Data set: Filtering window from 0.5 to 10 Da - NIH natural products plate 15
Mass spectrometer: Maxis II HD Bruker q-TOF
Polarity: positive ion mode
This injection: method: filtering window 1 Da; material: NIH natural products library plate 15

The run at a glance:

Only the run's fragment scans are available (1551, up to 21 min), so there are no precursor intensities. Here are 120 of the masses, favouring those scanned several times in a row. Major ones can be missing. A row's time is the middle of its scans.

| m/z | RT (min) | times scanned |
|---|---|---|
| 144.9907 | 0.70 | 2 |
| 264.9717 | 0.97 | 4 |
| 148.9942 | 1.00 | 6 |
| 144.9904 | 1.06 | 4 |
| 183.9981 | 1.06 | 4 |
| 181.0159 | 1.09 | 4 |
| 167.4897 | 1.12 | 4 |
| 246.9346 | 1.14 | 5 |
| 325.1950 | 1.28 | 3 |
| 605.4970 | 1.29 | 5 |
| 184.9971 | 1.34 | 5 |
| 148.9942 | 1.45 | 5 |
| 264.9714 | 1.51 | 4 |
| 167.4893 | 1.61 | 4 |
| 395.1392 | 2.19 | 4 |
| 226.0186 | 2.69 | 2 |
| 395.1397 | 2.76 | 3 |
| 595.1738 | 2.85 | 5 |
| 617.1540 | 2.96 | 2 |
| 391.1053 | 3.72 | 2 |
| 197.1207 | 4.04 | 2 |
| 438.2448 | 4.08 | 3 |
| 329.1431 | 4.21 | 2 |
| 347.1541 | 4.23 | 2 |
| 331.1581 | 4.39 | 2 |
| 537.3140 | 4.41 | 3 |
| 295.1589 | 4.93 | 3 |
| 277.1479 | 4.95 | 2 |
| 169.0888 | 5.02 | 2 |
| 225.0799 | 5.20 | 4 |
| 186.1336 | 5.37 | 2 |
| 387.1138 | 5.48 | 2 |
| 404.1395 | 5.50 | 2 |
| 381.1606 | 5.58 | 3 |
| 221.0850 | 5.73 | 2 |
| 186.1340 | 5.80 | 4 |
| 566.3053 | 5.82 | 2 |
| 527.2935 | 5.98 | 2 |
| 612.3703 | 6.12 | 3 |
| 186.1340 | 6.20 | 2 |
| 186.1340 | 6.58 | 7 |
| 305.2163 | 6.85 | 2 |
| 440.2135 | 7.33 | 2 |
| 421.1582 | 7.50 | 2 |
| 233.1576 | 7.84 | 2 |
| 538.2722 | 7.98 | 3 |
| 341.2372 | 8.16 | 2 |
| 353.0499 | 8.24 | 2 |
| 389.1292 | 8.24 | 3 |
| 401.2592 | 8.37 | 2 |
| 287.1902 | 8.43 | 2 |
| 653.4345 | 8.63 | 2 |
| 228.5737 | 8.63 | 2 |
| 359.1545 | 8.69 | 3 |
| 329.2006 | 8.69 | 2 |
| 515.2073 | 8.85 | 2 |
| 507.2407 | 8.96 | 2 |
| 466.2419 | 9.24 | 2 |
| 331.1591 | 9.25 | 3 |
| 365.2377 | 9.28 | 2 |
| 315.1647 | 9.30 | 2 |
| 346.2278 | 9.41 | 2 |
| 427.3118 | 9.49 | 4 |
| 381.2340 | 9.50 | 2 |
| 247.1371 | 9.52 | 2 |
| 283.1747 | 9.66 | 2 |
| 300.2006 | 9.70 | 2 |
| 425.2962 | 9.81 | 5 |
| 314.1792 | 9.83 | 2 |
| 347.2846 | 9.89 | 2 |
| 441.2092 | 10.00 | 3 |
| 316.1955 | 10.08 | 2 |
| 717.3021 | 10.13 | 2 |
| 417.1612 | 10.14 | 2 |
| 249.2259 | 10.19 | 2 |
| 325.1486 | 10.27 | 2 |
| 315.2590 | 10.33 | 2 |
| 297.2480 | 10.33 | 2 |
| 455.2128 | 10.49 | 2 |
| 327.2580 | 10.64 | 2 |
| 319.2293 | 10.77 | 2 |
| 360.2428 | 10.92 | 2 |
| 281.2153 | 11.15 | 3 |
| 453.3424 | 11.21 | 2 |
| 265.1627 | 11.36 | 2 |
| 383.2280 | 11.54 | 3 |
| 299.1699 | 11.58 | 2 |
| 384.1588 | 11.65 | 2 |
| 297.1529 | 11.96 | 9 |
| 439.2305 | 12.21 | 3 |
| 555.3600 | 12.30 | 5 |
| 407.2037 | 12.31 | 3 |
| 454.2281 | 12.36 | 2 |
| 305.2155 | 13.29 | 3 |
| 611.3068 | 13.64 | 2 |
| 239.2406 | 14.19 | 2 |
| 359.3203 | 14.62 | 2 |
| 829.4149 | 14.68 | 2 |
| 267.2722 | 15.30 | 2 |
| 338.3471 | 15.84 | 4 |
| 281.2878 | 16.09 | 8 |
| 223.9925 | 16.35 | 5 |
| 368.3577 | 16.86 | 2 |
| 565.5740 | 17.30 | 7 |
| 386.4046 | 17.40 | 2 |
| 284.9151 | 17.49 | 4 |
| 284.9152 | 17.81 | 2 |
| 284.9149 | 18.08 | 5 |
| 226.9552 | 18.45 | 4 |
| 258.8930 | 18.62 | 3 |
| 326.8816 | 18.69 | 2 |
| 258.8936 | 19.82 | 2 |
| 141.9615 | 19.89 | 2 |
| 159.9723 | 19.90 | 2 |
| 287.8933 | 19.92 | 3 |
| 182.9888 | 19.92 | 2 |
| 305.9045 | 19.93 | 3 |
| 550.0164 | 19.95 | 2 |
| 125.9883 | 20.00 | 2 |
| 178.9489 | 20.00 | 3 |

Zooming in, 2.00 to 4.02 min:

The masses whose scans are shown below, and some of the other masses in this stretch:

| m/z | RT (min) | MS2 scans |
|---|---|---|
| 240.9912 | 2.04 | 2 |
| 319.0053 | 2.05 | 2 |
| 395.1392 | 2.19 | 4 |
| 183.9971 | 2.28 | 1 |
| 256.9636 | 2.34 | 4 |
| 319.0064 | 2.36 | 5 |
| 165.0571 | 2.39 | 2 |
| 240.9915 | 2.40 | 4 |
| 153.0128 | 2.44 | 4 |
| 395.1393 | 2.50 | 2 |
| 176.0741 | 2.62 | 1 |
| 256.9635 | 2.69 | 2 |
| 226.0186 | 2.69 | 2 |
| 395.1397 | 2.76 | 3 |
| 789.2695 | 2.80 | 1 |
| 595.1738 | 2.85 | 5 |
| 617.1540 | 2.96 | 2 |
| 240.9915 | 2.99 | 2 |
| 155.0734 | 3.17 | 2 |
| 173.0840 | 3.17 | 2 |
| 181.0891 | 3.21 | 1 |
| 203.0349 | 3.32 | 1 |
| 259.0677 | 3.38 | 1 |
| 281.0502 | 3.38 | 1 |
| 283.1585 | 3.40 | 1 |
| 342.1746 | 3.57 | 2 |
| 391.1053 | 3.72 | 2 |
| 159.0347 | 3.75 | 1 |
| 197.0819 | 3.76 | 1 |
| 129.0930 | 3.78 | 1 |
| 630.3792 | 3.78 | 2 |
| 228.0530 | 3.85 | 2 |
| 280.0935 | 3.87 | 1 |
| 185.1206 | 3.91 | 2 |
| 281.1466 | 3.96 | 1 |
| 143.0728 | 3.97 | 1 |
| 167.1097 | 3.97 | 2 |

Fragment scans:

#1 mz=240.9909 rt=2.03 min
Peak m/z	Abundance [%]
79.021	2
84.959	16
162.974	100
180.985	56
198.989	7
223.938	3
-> Likely inorganic or metal-containing ion.

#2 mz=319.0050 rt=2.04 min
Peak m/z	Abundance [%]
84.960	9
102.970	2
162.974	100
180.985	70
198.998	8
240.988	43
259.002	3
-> Likely inorganic or metal-containing ion.

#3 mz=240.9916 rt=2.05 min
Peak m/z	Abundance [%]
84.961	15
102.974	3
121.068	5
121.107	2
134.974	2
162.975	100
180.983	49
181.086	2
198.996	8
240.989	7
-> Likely inorganic or metal-containing ion.

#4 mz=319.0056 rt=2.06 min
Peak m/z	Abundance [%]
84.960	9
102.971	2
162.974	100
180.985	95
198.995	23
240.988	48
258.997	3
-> Likely inorganic or metal-containing ion.

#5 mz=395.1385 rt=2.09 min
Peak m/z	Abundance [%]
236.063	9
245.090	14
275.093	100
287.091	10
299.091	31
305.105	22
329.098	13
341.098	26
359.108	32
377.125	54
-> [M+H]+ of C19H22O9; best candidate, uncertain: aloesin, CC(=O)Cc1cc(=O)c2c(C)cc(O)c(C3OC(CO)C(O)C(O)C3O)c2o1.
Ranked candidates for C19H22O9 [M+H]+:
- aloesin, CC(=O)Cc1cc(=O)c2c(C)cc(O)c(C3OC(CO)C(O)C(O)C3O)c2o1 (0.58)
- CC(=O)Cc1cc(=O)c2c(C)cc(O)c(C3OC(C(O)CO)C(O)C3O)c2o1 (0.04)
- none of these (0.38)
Peak assignments:
- 275.093 = C15H15O5+ (C4H8O4 lost)
- 287.091 = C16H15O5+ (C3H8O4 lost)
- 299.091 = C17H15O5+
- 305.105 = C16H17O6+ (C3H6O3 lost)
- 377.125 = C19H21O8+ (H2O lost)

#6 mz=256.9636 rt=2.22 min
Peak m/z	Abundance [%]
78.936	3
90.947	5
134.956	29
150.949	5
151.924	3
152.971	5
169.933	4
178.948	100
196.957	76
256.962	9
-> Likely inorganic or metal-containing ion.

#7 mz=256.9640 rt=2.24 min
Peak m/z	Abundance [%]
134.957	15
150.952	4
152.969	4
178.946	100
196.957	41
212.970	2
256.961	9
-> Likely inorganic or metal-containing ion.

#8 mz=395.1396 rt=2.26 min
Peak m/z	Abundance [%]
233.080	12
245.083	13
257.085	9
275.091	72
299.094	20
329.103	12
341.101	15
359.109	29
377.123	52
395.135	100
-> [M+H]+ of C19H22O9; best candidate, uncertain: aloesin, CC(=O)Cc1cc(=O)c2c(C)cc(O)c(C3OC(CO)C(O)C(O)C3O)c2o1. Class: Organooxygen compounds.
Ranked candidates for C19H22O9 [M+H]+:
- aloesin, CC(=O)Cc1cc(=O)c2c(C)cc(O)c(C3OC(CO)C(O)C(O)C3O)c2o1 (0.68)
- none of these (0.32)
Peak assignments:
- 233.080 = C13H13O4+ (C6H10O5 lost)
- 245.083 = C14H13O4+ (C5H10O5 lost)
- 257.085 = C8H17O9+ (C11H6 lost)
- 275.091 = C15H15O5+ (C4H8O4 lost)
- 299.094 = C17H15O5+
- 329.103 = C18H17O6+
- 341.101 = C19H17O6+ (3 H2O lost)
- 377.123 = C19H21O8+ (H2O lost)
- 395.135 = C19H23O9+ (precursor)

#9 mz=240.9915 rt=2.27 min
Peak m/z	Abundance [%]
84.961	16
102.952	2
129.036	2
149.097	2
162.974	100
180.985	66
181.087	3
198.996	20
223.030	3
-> Likely inorganic or metal-containing ion.

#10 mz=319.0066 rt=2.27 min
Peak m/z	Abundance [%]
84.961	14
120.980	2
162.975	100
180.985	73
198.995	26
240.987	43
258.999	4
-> Likely inorganic or metal-containing ion.

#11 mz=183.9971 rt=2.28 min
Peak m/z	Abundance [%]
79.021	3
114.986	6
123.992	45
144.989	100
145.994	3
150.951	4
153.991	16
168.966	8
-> Likely inorganic or metal-containing ion.

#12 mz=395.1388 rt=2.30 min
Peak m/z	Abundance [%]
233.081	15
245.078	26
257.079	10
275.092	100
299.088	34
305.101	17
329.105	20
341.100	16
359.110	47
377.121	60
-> [M+H]+ of C19H22O9; best candidate, uncertain: aloesin, CC(=O)Cc1cc(=O)c2c(C)cc(O)c(C3OC(CO)C(O)C(O)C3O)c2o1. Class: Organooxygen compounds.
Ranked candidates for C19H22O9 [M+H]+:
- aloesin, CC(=O)Cc1cc(=O)c2c(C)cc(O)c(C3OC(CO)C(O)C(O)C3O)c2o1 (0.68)
- none of these (0.32)
Peak assignments:
- 233.081 = C13H13O4+ (C6H10O5 lost)
- 275.092 = C15H15O5+ (C4H8O4 lost)
- 305.101 = C16H17O6+ (C3H6O3 lost)
- 329.105 = C18H17O6+
- 341.100 = C19H17O6+ (3 H2O lost)
- 377.121 = C19H21O8+ (H2O lost)

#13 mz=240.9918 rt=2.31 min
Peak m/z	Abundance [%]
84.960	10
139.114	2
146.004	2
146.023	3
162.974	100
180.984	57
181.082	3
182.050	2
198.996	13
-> Likely inorganic or metal-containing ion.

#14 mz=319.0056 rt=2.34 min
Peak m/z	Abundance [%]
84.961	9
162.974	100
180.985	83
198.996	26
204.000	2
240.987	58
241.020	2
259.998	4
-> Likely inorganic or metal-containing ion.

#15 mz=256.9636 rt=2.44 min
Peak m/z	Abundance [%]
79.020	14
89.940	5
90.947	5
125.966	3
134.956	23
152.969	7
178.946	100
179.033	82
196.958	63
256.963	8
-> Likely inorganic or metal-containing ion.

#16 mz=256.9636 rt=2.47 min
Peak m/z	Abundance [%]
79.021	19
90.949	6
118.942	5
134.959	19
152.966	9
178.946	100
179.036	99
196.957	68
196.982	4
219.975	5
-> Likely inorganic or metal-containing ion.

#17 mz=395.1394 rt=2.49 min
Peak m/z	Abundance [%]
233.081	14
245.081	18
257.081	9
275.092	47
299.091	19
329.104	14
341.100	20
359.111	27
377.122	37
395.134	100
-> [M+H]+ of C19H22O9; best candidate, uncertain: aloesin, CC(=O)Cc1cc(=O)c2c(C)cc(O)c(C3OC(CO)C(O)C(O)C3O)c2o1. Class: Organooxygen compounds.
Ranked candidates for C19H22O9 [M+H]+:
- aloesin, CC(=O)Cc1cc(=O)c2c(C)cc(O)c(C3OC(CO)C(O)C(O)C3O)c2o1 (0.68)
- none of these (0.32)
Peak assignments:
- 233.081 = C13H13O4+ (C6H10O5 lost)
- 245.081 = C14H13O4+ (C5H10O5 lost)
- 257.081 = C15H13O4+ (C4H10O5 lost)
- 275.092 = C15H15O5+ (C4H8O4 lost)
- 299.091 = C17H15O5+
- 329.104 = C18H17O6+
- 359.111 = C19H19O7+ (2 H2O lost)
- 377.122 = C19H21O8+ (H2O lost)
- 395.134 = C19H23O9+ (precursor)

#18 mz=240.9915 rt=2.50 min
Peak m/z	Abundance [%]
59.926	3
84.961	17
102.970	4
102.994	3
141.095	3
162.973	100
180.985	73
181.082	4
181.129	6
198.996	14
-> Likely inorganic or metal-containing ion.

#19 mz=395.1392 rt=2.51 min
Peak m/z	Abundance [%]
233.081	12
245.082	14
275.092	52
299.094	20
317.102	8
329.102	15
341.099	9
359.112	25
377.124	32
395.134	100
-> [M+H]+ of C19H22O9; best candidate, uncertain: aloesin, CC(=O)Cc1cc(=O)c2c(C)cc(O)c(C3OC(CO)C(O)C(O)C3O)c2o1. Class: Organooxygen compounds.
Ranked candidates for C19H22O9 [M+H]+:
- aloesin, CC(=O)Cc1cc(=O)c2c(C)cc(O)c(C3OC(CO)C(O)C(O)C3O)c2o1 (0.69)
- none of these (0.31)
Peak assignments:
- 233.081 = C13H13O4+ (C6H10O5 lost)
- 245.082 = C14H13O4+ (C5H10O5 lost)
- 275.092 = C15H15O5+ (C4H8O4 lost)
- 299.094 = C17H15O5+
- 317.102 = C17H17O6+ (C2H6O3 lost)
- 329.102 = C18H17O6+
- 359.112 = C19H19O7+ (2 H2O lost)
- 377.124 = C19H21O8+ (H2O lost)
- 395.134 = C19H23O9+ (precursor)

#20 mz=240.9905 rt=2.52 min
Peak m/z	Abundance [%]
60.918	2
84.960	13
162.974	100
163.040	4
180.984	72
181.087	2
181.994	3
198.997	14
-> Likely inorganic or metal-containing ion.

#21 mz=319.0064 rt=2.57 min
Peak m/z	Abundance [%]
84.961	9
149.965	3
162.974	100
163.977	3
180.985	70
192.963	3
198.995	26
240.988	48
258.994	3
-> Likely inorganic or metal-containing ion.

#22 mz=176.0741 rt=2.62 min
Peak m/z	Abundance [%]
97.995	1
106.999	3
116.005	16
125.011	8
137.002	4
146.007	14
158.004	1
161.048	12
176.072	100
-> Likely formula C10H9NO2 ([M+H]+, ion C10H10NO2+).

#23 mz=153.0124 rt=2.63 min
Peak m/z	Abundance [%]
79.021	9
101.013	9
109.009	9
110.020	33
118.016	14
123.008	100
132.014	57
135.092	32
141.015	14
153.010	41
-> Formula: undetermined. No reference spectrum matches.

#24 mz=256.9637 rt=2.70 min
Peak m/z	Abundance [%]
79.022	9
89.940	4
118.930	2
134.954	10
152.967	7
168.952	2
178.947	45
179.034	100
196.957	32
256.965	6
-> Likely inorganic or metal-containing ion.

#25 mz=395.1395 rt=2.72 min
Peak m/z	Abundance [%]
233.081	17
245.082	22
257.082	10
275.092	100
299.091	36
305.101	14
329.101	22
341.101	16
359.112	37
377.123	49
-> [M+H]+ of C19H22O9; best candidate, uncertain: aloesin, CC(=O)Cc1cc(=O)c2c(C)cc(O)c(C3OC(CO)C(O)C(O)C3O)c2o1. Class: Organooxygen compounds.
Ranked candidates for C19H22O9 [M+H]+:
- aloesin, CC(=O)Cc1cc(=O)c2c(C)cc(O)c(C3OC(CO)C(O)C(O)C3O)c2o1 (0.70)
- none of these (0.30)
Peak assignments:
- 233.081 = C13H13O4+ (C6H10O5 lost)
- 245.082 = C14H13O4+ (C5H10O5 lost)
- 257.082 = C15H13O4+ (C4H10O5 lost)
- 275.092 = C15H15O5+ (C4H8O4 lost)
- 299.091 = C17H15O5+
- 305.101 = C16H17O6+ (C3H6O3 lost)
- 329.101 = C18H17O6+
- 341.101 = C19H17O6+ (3 H2O lost)
- 359.112 = C19H19O7+ (2 H2O lost)
- 377.123 = C19H21O8+ (H2O lost)

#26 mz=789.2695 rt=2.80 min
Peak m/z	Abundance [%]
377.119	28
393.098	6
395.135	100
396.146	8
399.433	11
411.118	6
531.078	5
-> Elutes with scan 25, and together they fit one molecule, C19H22O9, as [M+H]+ there and [2M+H]+ here. So this ion is probably C38H45O18+.
Peak assignments:
- 377.119 = C26H17O3+
- 393.098 = C22H17O7+
- 395.135 = C19H23O9+
- 531.078 = C24H19O14+

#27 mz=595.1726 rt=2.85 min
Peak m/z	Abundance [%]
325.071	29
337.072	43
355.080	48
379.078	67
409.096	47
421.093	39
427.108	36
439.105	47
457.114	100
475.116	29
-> The ion is C27H31O15+.
Peak assignments:
- 325.071 = C18H13O6+
- 337.072 = C19H13O6+
- 355.080 = C19H15O7+
- 409.096 = C15H21O13+ (C12H10O2 lost)
- 427.108 = C15H23O14+ (C12H8O lost)
- 457.114 = C23H21O10+ (C4H10O5 lost)

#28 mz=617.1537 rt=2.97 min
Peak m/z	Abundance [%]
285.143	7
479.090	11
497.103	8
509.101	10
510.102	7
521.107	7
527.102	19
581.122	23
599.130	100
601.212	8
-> Likely formula C27H30O15 ([M+Na]+, ion C27H30NaO15+).

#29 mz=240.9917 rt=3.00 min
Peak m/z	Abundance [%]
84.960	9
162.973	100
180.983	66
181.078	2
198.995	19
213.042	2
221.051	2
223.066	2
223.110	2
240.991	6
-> Likely inorganic or metal-containing ion.

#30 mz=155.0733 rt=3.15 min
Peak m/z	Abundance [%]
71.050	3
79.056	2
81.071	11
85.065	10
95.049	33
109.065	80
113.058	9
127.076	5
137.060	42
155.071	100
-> Likely formula C8H10O3 ([M+H]+, ion C8H11O3+).
Peak assignments:
- 71.050 = C4H7O+ (C4H4O2 lost)
- 81.071 = C6H9+ (C2H2O3 lost)
- 85.065 = C5H9O+ (C3H2O2 lost)
- 95.049 = C6H7O+ (C2H4O2 lost)
- 109.065 = C7H9O+ (CH2O2 lost)
- 127.076 = C7H11O2+ (CO lost)
- 137.060 = C8H9O2+ (H2O lost)
- 155.071 = C8H11O3+ (precursor)

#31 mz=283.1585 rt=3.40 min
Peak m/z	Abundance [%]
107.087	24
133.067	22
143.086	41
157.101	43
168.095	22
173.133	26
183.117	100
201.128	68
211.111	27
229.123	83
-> Low-mass fragments fit 107.087 C8H11+. Candidate ion formulas, none certain: C14H24N2O2P+, score 0.18. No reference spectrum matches.

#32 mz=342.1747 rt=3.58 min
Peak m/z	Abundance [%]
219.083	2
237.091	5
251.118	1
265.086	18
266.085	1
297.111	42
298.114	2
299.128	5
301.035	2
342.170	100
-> Best ion formula, uncertain: C20H24NO4+.
Peak assignments:
- 237.091 = C16H13O2+ (C4H11NO2 lost)
- 265.086 = C17H13O3+
- 297.111 = C18H17O4+ (C2H7N lost)
- 299.128 = C18H19O4+ (C2H5N lost)
- 342.170 = C20H24NO4+ (precursor)

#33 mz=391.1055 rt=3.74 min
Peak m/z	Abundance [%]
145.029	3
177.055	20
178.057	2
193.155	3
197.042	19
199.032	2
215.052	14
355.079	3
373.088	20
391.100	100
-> Tentatively 3-O-Feruloylquinic acid, COc1cc(C=CC(=O)OC2CC(O)(C(=O)O)CC(O)C2O)ccc1O or a related isomer (C17H20O9, [M+Na]+).
Peak assignments:
- 145.029 = C9H5O2+
- 177.055 = C10H9O3+
- 197.042 = C7H10NaO5+ (C10H10O4 lost)
- 215.052 = C7H12NaO6+ (C10H8O3 lost)
- 373.088 = C17H18NaO8+ (H2O lost)
- 391.100 = C17H20NaO9+ (precursor)

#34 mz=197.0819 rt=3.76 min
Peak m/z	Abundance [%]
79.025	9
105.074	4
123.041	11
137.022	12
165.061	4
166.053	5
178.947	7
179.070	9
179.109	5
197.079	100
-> Precursor loses H2O to 179.070. Formula: undetermined. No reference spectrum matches.

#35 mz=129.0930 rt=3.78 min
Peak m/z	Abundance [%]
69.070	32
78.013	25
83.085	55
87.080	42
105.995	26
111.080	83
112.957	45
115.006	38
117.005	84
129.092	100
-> Precursor loses C2H4O2 to 69.070. Low-mass fragments fit 69.070 C5H9+. Formula: undetermined. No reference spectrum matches.

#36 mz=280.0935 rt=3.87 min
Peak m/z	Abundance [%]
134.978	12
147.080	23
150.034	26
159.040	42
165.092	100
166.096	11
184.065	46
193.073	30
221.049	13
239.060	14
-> Candidate ion formulas, none certain: C12H14N3O5+, score 0.60. The first would be C12H13N3O5 as [M+H]+. Assuming C12H14N3O5+: fragment formulas: 165.092 C10H13O2+, 159.040 C5H7N2O4+, 147.080 C10H11O+. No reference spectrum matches.

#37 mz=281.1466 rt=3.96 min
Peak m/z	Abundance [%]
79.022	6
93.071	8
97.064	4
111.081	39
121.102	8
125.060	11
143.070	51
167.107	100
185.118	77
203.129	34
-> Low-mass fragments fit 121.102 C9H13+, 93.071 C7H9+. Formula: undetermined. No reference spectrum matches.

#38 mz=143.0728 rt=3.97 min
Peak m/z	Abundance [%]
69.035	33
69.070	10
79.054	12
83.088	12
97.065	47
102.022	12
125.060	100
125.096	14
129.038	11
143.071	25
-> Formula: undetermined. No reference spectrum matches.

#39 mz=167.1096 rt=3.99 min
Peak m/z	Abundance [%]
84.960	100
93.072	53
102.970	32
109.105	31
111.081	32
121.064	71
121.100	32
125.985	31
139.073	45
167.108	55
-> Formula: undetermined. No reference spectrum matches.

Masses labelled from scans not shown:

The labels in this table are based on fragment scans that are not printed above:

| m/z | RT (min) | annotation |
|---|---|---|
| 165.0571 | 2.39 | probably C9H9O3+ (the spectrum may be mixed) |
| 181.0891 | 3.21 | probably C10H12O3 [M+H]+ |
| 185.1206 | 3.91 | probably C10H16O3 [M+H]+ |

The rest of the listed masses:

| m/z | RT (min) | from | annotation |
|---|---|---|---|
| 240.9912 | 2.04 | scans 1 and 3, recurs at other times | probably an inorganic or metal-containing ion (perhaps background, or a peak's tail) |
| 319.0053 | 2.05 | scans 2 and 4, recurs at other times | probably an inorganic or metal-containing ion (perhaps background, or a peak's tail) |
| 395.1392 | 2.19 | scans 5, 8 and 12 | tentatively aloesin, C19H22O9 [M+H]+ |
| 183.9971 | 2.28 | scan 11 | probably an inorganic or metal-containing ion |
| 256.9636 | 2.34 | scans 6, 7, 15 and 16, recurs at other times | probably an inorganic or metal-containing ion (perhaps background, or a peak's tail) |
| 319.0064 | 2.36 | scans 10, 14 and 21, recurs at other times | probably an inorganic or metal-containing ion (perhaps background, or a peak's tail) |
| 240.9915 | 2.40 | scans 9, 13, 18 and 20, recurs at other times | probably an inorganic or metal-containing ion (perhaps background, or a peak's tail) |
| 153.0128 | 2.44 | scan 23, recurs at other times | not assigned (perhaps background, or a peak's tail) |
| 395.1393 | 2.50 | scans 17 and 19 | tentatively aloesin, C19H22O9 [M+H]+ |
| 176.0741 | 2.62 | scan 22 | probably C10H9NO2 [M+H]+ |
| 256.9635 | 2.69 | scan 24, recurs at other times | probably an inorganic or metal-containing ion (perhaps background, or a peak's tail) |
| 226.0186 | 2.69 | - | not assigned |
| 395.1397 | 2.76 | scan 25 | tentatively aloesin, C19H22O9 [M+H]+ |
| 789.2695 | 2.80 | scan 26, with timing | probably [2M+H]+ of the molecule that gives 395.1397 (tentatively aloesin) |
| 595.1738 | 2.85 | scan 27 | C27H31O15+ |
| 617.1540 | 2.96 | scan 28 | probably C27H30O15 [M+Na]+ |
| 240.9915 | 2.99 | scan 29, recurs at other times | probably an inorganic or metal-containing ion (perhaps background, or a peak's tail) |
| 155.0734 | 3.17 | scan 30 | probably C8H10O3 [M+H]+ |
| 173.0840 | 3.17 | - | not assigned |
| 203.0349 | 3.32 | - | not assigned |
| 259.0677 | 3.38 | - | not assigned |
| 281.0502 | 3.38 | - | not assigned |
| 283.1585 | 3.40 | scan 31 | not assigned |
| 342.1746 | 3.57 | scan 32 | tentatively C20H24NO4+ |
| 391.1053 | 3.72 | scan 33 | tentatively 3-O-Feruloylquinic acid or an isomer, C17H20O9 [M+Na]+ |
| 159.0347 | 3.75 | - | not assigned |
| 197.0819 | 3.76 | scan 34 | not assigned |
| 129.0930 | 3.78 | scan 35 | not assigned |
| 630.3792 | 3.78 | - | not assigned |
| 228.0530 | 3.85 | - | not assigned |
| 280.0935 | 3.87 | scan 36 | not assigned |
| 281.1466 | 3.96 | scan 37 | not assigned |
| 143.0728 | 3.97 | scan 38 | not assigned |
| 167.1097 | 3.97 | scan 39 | not assigned |

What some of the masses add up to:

- At 2.76 min, 2 masses probably come from one molecule, tentatively aloesin (C19H22O9): 395.1397 [M+H]+ and 789.2695 [2M+H]+.